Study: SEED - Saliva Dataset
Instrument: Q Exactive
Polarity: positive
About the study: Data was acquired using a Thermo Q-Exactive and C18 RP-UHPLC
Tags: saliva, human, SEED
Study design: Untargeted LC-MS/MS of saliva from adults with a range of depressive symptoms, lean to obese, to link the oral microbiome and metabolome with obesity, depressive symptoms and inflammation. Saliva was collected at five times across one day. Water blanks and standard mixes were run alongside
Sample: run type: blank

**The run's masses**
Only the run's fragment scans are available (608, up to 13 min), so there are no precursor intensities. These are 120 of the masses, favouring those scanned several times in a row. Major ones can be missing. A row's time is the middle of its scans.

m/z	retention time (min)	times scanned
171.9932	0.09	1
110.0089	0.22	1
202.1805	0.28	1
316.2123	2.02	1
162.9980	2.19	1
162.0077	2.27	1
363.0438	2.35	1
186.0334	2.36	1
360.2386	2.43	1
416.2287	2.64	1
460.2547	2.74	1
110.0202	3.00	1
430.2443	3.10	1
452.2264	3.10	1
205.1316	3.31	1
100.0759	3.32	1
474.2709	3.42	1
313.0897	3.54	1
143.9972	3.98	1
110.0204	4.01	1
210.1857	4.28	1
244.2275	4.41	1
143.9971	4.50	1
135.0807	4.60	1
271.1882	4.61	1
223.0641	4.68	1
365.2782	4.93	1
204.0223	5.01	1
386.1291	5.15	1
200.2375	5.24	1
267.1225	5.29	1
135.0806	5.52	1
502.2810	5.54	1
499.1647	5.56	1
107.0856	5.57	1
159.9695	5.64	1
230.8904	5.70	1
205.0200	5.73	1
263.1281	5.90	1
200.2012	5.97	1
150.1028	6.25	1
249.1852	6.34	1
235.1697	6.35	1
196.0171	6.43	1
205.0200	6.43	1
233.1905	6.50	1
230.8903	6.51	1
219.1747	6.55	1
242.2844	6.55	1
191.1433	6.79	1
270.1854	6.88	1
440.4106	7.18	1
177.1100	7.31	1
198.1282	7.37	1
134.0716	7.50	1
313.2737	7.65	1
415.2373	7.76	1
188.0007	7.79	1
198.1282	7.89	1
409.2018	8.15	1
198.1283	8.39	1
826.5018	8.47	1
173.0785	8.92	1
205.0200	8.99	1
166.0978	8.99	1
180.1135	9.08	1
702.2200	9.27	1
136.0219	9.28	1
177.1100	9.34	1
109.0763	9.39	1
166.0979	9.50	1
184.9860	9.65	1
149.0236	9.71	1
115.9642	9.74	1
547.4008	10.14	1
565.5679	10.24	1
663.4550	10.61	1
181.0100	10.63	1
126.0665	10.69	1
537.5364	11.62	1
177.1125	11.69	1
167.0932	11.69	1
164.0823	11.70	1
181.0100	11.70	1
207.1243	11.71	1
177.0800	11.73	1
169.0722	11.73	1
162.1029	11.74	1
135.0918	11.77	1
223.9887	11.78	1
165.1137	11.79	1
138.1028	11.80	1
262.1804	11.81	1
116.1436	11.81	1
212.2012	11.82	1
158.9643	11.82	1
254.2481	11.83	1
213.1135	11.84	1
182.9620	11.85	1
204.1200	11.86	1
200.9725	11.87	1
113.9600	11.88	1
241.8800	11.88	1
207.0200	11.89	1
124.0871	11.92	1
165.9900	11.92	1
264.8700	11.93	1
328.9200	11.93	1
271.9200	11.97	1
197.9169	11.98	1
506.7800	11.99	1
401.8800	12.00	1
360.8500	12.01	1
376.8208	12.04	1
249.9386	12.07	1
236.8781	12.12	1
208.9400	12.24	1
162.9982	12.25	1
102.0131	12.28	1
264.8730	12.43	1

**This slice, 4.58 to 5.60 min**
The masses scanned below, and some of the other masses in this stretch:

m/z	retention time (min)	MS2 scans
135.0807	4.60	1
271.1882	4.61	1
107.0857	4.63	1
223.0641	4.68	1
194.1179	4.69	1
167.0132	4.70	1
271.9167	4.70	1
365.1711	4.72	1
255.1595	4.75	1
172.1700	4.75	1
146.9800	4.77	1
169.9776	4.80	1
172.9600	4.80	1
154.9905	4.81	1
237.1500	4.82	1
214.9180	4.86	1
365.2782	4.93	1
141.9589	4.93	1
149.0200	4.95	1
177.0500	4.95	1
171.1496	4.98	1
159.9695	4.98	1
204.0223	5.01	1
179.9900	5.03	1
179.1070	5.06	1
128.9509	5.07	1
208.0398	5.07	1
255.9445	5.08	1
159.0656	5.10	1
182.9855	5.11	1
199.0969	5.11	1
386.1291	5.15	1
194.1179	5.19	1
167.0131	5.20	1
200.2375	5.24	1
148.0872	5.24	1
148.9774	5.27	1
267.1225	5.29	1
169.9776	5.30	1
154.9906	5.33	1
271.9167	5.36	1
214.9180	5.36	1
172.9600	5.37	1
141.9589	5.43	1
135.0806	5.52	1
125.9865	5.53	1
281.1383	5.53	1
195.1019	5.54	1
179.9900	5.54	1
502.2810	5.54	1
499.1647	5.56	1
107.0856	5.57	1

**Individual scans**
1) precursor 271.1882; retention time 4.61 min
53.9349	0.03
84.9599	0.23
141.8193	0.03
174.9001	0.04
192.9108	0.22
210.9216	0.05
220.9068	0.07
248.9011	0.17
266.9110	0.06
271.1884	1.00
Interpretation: Reads as inorganic or metal-containing ion.

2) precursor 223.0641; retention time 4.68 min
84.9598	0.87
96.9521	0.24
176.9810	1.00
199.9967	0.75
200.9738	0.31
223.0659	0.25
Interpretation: Reads as inorganic or metal-containing ion. A better scan would help confirm this.

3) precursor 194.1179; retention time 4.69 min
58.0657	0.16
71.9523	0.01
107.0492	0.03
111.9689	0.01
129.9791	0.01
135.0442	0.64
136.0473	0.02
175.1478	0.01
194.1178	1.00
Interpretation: [M]+ of C11H16NO2; best candidate, uncertain: (4-carboxyphenyl)methyl-trimethylazanium, C[N+](C)(C)Cc1ccc(C(=O)O)cc1.
Assigned peaks: 194.1178: C11H16NO2+ (precursor); 135.0442: C8H7O2+ (C3H9N lost); 107.0492: C7H7O+ (C4H9NO lost); 58.0657: C3H8N+
Structure candidates for C11H16NO2 [M]+, most likely first: (4-carboxyphenyl)methyl-trimethylazanium, C[N+](C)(C)Cc1ccc(C(=O)O)cc1, p=58%; (3-carboxyphenyl)methyl-trimethylazanium, C[N+](C)(C)Cc1cccc(C(=O)O)c1, p=6%; none of these, p=36%

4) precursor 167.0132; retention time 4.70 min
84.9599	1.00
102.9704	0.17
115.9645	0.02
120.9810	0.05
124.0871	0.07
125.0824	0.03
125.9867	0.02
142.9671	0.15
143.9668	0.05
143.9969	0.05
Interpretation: Reads as calcium adduct ion (CaC5H7N2O2+).

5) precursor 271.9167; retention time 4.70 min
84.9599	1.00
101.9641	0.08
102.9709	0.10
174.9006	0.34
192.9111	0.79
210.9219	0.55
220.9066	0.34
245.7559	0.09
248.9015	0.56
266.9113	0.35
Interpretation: Reads as inorganic or metal-containing ion.

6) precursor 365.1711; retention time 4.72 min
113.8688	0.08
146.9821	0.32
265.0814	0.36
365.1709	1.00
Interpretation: Likely formula C14H31O7P ([M+Na]+, ion C14H31NaO7P+). A better scan would help confirm this.
Assigned peaks: 365.1709: C14H31NaO7P+ (precursor); 265.0814: C8H19NaO6P+; 146.9821: C2H5NaO4P+
Structure candidates for C14H31O7P [M+Na]+, most likely first: bis(2-butoxyethyl) 2-hydroxyethyl phosphate, CCCCOCCOP(=O)(OCCO)OCCOCCCC, p=33%; none of these, p=67%

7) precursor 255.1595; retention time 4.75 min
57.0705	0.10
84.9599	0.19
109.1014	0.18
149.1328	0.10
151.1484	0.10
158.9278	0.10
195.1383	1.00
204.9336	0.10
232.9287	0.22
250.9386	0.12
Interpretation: Likely formula C14H22O4 ([M+H]+, ion C14H23O4+).
Assigned peaks: 195.1383: C12H19O2+ (C2H4O2 lost); 151.1484: C11H19+; 149.1328: C11H17+; 109.1014: C8H13+; 57.0705: C4H9+

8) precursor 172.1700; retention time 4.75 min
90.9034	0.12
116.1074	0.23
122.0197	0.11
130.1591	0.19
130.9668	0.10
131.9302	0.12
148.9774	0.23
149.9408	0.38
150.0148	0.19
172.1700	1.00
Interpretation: Likely formula C10H21NO ([M+H]+, ion C10H22NO+).

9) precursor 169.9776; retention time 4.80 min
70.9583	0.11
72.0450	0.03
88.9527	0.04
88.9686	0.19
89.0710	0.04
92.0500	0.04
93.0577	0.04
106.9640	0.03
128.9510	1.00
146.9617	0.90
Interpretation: Reads as inorganic or metal-containing ion.

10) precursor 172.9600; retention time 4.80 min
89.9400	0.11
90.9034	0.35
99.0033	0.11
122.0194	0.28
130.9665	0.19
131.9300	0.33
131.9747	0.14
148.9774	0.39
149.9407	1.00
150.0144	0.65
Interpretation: Reads as inorganic or metal-containing ion.

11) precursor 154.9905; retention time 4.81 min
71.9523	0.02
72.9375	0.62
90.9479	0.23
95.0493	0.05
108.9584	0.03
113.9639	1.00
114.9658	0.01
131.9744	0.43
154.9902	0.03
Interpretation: Reads as inorganic or metal-containing ion.

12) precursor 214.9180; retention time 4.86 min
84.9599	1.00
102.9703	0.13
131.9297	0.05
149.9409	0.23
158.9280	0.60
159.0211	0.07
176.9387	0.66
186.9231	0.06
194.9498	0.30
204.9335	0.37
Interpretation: Reads as inorganic or metal-containing ion.

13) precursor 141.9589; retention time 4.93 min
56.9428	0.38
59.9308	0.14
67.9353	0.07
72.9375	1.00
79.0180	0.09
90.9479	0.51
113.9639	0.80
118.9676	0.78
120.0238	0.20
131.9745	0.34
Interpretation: Reads as inorganic or metal-containing ion.

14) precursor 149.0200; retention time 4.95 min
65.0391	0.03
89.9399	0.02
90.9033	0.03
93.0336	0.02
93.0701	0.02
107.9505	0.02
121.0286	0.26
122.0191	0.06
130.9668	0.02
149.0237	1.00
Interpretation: Unassigned.

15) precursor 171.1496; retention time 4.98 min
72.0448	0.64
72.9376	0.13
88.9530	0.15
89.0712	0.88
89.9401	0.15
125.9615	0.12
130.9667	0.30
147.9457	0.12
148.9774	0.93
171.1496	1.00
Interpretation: Best ion formula, uncertain: C9H19N2O+.

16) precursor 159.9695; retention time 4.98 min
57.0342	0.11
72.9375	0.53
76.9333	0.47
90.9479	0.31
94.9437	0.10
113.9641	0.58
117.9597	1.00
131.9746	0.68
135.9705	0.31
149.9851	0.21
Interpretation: Reads as inorganic or metal-containing ion.

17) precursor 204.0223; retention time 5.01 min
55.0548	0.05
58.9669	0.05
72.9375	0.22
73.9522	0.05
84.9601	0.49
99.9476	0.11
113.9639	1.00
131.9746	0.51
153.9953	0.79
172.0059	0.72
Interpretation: Reads as inorganic or metal-containing ion.

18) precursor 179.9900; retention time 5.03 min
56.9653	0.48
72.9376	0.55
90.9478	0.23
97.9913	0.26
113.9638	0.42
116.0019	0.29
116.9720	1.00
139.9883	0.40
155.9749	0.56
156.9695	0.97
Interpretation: Reads as inorganic or metal-containing ion.

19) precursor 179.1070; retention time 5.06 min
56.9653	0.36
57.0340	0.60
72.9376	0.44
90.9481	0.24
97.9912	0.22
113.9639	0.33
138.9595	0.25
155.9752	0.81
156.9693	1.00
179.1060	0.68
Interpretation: Best ion formula, uncertain: C11H15O2+. A better scan would help confirm this. Much of the strong signal is not assigned to this ion.

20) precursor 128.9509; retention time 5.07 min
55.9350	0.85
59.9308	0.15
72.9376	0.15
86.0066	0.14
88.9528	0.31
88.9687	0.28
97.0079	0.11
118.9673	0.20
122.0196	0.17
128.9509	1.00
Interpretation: Reads as inorganic or metal-containing ion.

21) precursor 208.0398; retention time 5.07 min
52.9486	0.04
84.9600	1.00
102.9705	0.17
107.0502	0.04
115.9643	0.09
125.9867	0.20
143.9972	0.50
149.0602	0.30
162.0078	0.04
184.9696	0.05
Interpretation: Reads as inorganic or metal-containing ion.

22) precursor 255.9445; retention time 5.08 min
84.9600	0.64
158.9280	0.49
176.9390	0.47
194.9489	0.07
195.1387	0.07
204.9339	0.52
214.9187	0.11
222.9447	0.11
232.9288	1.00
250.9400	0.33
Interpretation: Reads as inorganic or metal-containing ion.

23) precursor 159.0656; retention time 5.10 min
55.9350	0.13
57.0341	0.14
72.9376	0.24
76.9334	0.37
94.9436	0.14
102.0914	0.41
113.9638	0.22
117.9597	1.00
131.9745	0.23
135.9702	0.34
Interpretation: Best ion formula, uncertain: C7H11O4+. A better scan would help confirm this. Much of the strong signal is not assigned to this ion.

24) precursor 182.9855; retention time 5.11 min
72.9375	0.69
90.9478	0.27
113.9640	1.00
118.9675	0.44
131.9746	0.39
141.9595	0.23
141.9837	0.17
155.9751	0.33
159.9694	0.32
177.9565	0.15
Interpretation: Reads as inorganic or metal-containing ion.

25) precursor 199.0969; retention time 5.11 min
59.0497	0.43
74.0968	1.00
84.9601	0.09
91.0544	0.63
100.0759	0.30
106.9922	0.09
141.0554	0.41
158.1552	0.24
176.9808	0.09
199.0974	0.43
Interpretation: Likely formula C10H14O4 ([M+H]+, ion C10H15O4+).

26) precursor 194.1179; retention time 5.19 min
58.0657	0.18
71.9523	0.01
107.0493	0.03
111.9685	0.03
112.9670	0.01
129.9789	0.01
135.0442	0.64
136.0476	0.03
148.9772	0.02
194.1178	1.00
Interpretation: [M]+ of C11H16NO2; best candidate, uncertain: (4-carboxyphenyl)methyl-trimethylazanium, C[N+](C)(C)Cc1ccc(C(=O)O)cc1.
Assigned peaks: 194.1178: C11H16NO2+ (precursor); 135.0442: C8H7O2+ (C3H9N lost); 107.0493: C7H7O+ (C4H9NO lost); 58.0657: C3H8N+
Structure candidates for C11H16NO2 [M]+, most likely first: (4-carboxyphenyl)methyl-trimethylazanium, C[N+](C)(C)Cc1ccc(C(=O)O)cc1, p=58%; (3-carboxyphenyl)methyl-trimethylazanium, C[N+](C)(C)Cc1cccc(C(=O)O)c1, p=6%; none of these, p=36%

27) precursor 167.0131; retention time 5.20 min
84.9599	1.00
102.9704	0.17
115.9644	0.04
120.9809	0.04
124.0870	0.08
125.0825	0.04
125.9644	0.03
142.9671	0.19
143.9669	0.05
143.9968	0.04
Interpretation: Reads as inorganic or metal-containing ion.

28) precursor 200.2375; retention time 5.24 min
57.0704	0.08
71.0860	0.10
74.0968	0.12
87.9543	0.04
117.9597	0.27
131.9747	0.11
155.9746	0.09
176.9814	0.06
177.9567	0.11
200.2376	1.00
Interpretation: Ion formula C13H30N+; adduct and structure open.

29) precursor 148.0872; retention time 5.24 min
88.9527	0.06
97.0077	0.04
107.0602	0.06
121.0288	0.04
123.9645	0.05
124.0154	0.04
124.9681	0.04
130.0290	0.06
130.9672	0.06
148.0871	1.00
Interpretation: Best ion formula, uncertain: C8H10N3+.

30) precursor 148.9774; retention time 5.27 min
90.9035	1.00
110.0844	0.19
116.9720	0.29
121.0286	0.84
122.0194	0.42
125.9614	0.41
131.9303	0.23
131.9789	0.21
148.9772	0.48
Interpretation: Reads as inorganic or metal-containing ion.

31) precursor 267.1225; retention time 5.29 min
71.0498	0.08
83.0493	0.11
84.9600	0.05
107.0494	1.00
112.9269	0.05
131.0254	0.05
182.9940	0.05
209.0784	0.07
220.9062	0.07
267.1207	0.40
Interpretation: Ion formula C14H19O5+; adduct and structure open. A better scan would help confirm this.
Assigned peaks: 267.1207: C14H19O5+ (precursor); 107.0494: C7H7O+; 83.0493: C5H7O+; 71.0498: C4H7O+

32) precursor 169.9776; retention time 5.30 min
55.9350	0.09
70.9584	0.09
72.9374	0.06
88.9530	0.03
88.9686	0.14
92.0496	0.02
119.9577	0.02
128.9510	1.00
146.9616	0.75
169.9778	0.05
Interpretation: Reads as inorganic or metal-containing ion.

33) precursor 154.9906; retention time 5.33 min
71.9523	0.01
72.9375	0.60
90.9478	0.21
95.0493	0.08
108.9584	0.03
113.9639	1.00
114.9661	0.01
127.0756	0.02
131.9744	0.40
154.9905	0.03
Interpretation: Reads as inorganic or metal-containing ion.

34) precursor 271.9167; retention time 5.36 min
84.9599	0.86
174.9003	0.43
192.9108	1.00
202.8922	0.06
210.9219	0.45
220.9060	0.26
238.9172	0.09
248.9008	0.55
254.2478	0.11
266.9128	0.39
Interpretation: Reads as inorganic or metal-containing ion.

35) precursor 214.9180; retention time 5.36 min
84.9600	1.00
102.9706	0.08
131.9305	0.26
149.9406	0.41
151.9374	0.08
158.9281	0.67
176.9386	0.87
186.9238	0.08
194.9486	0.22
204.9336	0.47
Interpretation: Reads as inorganic or metal-containing ion.

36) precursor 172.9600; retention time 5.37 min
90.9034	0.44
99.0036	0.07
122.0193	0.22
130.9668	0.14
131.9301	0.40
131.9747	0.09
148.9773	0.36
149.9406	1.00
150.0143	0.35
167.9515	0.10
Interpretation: Reads as inorganic or metal-containing ion.

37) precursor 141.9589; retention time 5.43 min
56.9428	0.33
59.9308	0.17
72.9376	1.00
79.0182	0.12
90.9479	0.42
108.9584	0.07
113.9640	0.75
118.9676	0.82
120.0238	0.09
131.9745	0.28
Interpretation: Reads as inorganic or metal-containing ion.

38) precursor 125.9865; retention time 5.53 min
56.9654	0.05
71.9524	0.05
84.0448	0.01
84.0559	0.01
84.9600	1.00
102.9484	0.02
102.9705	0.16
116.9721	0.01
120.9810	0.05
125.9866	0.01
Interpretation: Reads as calcium adduct ion (CaC3H4NO2+).

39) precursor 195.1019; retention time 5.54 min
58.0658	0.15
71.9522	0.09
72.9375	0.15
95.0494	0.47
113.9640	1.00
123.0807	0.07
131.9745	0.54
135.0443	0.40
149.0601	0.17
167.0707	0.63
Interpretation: Likely formula C11H14O3 ([M+H]+, ion C11H15O3+).

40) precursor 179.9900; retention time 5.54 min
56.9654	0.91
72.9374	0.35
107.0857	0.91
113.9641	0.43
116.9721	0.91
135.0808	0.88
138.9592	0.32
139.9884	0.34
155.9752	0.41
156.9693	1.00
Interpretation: Reads as inorganic or metal-containing ion.

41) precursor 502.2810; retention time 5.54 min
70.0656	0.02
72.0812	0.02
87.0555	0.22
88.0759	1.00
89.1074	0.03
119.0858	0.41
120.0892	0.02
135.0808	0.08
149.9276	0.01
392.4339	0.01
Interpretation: Unassigned.

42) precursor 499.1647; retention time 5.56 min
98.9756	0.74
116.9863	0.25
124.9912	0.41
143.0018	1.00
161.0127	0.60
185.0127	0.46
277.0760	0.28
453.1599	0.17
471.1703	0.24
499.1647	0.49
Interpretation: Neutral losses: CO to 471.1703, CH2O2 to 453.1599. Candidate ion formulas, none certain: C23H33O8P2+ 0.45.

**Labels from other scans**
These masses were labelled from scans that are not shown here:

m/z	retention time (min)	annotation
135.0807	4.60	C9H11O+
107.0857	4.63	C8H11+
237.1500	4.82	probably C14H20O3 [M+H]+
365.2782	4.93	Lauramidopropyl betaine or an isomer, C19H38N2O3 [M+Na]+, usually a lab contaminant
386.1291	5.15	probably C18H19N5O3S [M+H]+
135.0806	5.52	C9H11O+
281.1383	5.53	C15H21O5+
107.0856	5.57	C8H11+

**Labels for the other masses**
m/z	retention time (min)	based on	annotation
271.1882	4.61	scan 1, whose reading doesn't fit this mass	unknown
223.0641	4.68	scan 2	probably an inorganic or metal-containing ion
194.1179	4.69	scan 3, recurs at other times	tentatively (4-carboxyphenyl)methyl-trimethylazanium, C11H16NO2 [M]+, usually a lab contaminant (perhaps background, or a peak's tail)
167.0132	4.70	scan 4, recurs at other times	probably a calcium adduct ion (perhaps background, or a peak's tail)
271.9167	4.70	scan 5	probably an inorganic or metal-containing ion
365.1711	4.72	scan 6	probably C14H31O7P [M+Na]+
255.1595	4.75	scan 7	probably C14H22O4 [M+H]+
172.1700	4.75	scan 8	probably C10H21NO [M+H]+
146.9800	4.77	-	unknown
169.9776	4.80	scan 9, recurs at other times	probably an inorganic or metal-containing ion (perhaps background, or a peak's tail)
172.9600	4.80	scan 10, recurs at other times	probably an inorganic or metal-containing ion (perhaps background, or a peak's tail)
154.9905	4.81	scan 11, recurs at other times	probably an inorganic or metal-containing ion (perhaps background, or a peak's tail)
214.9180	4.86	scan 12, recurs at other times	probably an inorganic or metal-containing ion (perhaps background, or a peak's tail)
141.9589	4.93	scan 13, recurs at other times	probably an inorganic or metal-containing ion (perhaps background, or a peak's tail)
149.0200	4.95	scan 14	unknown
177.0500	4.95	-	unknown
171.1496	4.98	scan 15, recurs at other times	tentatively C9H19N2O+ (perhaps background, or a peak's tail)
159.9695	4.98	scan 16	probably an inorganic or metal-containing ion
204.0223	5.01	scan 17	probably an inorganic or metal-containing ion
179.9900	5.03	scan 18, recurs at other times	probably an inorganic or metal-containing ion (perhaps background, or a peak's tail)
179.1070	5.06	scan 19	tentatively C11H15O2+ (the spectrum may be mixed)
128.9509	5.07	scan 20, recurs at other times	probably an inorganic or metal-containing ion (perhaps background, or a peak's tail)
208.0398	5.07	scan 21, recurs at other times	probably an inorganic or metal-containing ion (perhaps background, or a peak's tail)
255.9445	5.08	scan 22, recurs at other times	probably an inorganic or metal-containing ion (perhaps background, or a peak's tail)
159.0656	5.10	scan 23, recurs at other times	tentatively C7H11O4+ (the spectrum may be mixed) (perhaps background, or a peak's tail)
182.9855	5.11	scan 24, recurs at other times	probably an inorganic or metal-containing ion (perhaps background, or a peak's tail)
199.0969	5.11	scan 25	probably C10H14O4 [M+H]+
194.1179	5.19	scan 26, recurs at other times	tentatively (4-carboxyphenyl)methyl-trimethylazanium, C11H16NO2 [M]+, usually a lab contaminant (perhaps background, or a peak's tail)
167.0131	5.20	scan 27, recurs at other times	probably an inorganic or metal-containing ion (perhaps background, or a peak's tail)
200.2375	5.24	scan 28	probably C13H30N+
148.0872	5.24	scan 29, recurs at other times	tentatively C8H10N3+ (perhaps background, or a peak's tail)
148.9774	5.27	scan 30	probably an inorganic or metal-containing ion
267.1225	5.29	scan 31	probably C14H19O5+
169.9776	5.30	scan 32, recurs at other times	probably an inorganic or metal-containing ion (perhaps background, or a peak's tail)
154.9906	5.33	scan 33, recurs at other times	probably an inorganic or metal-containing ion (perhaps background, or a peak's tail)
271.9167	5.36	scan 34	probably an inorganic or metal-containing ion
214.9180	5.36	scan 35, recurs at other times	probably an inorganic or metal-containing ion (perhaps background, or a peak's tail)
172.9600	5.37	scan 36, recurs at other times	probably an inorganic or metal-containing ion (perhaps background, or a peak's tail)
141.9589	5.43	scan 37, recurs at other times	probably an inorganic or metal-containing ion (perhaps background, or a peak's tail)
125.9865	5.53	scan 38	probably a calcium adduct ion
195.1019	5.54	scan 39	probably C11H14O3 [M+H]+
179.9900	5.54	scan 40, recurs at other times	probably an inorganic or metal-containing ion (perhaps background, or a peak's tail)
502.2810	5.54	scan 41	unknown
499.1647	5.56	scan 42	unknown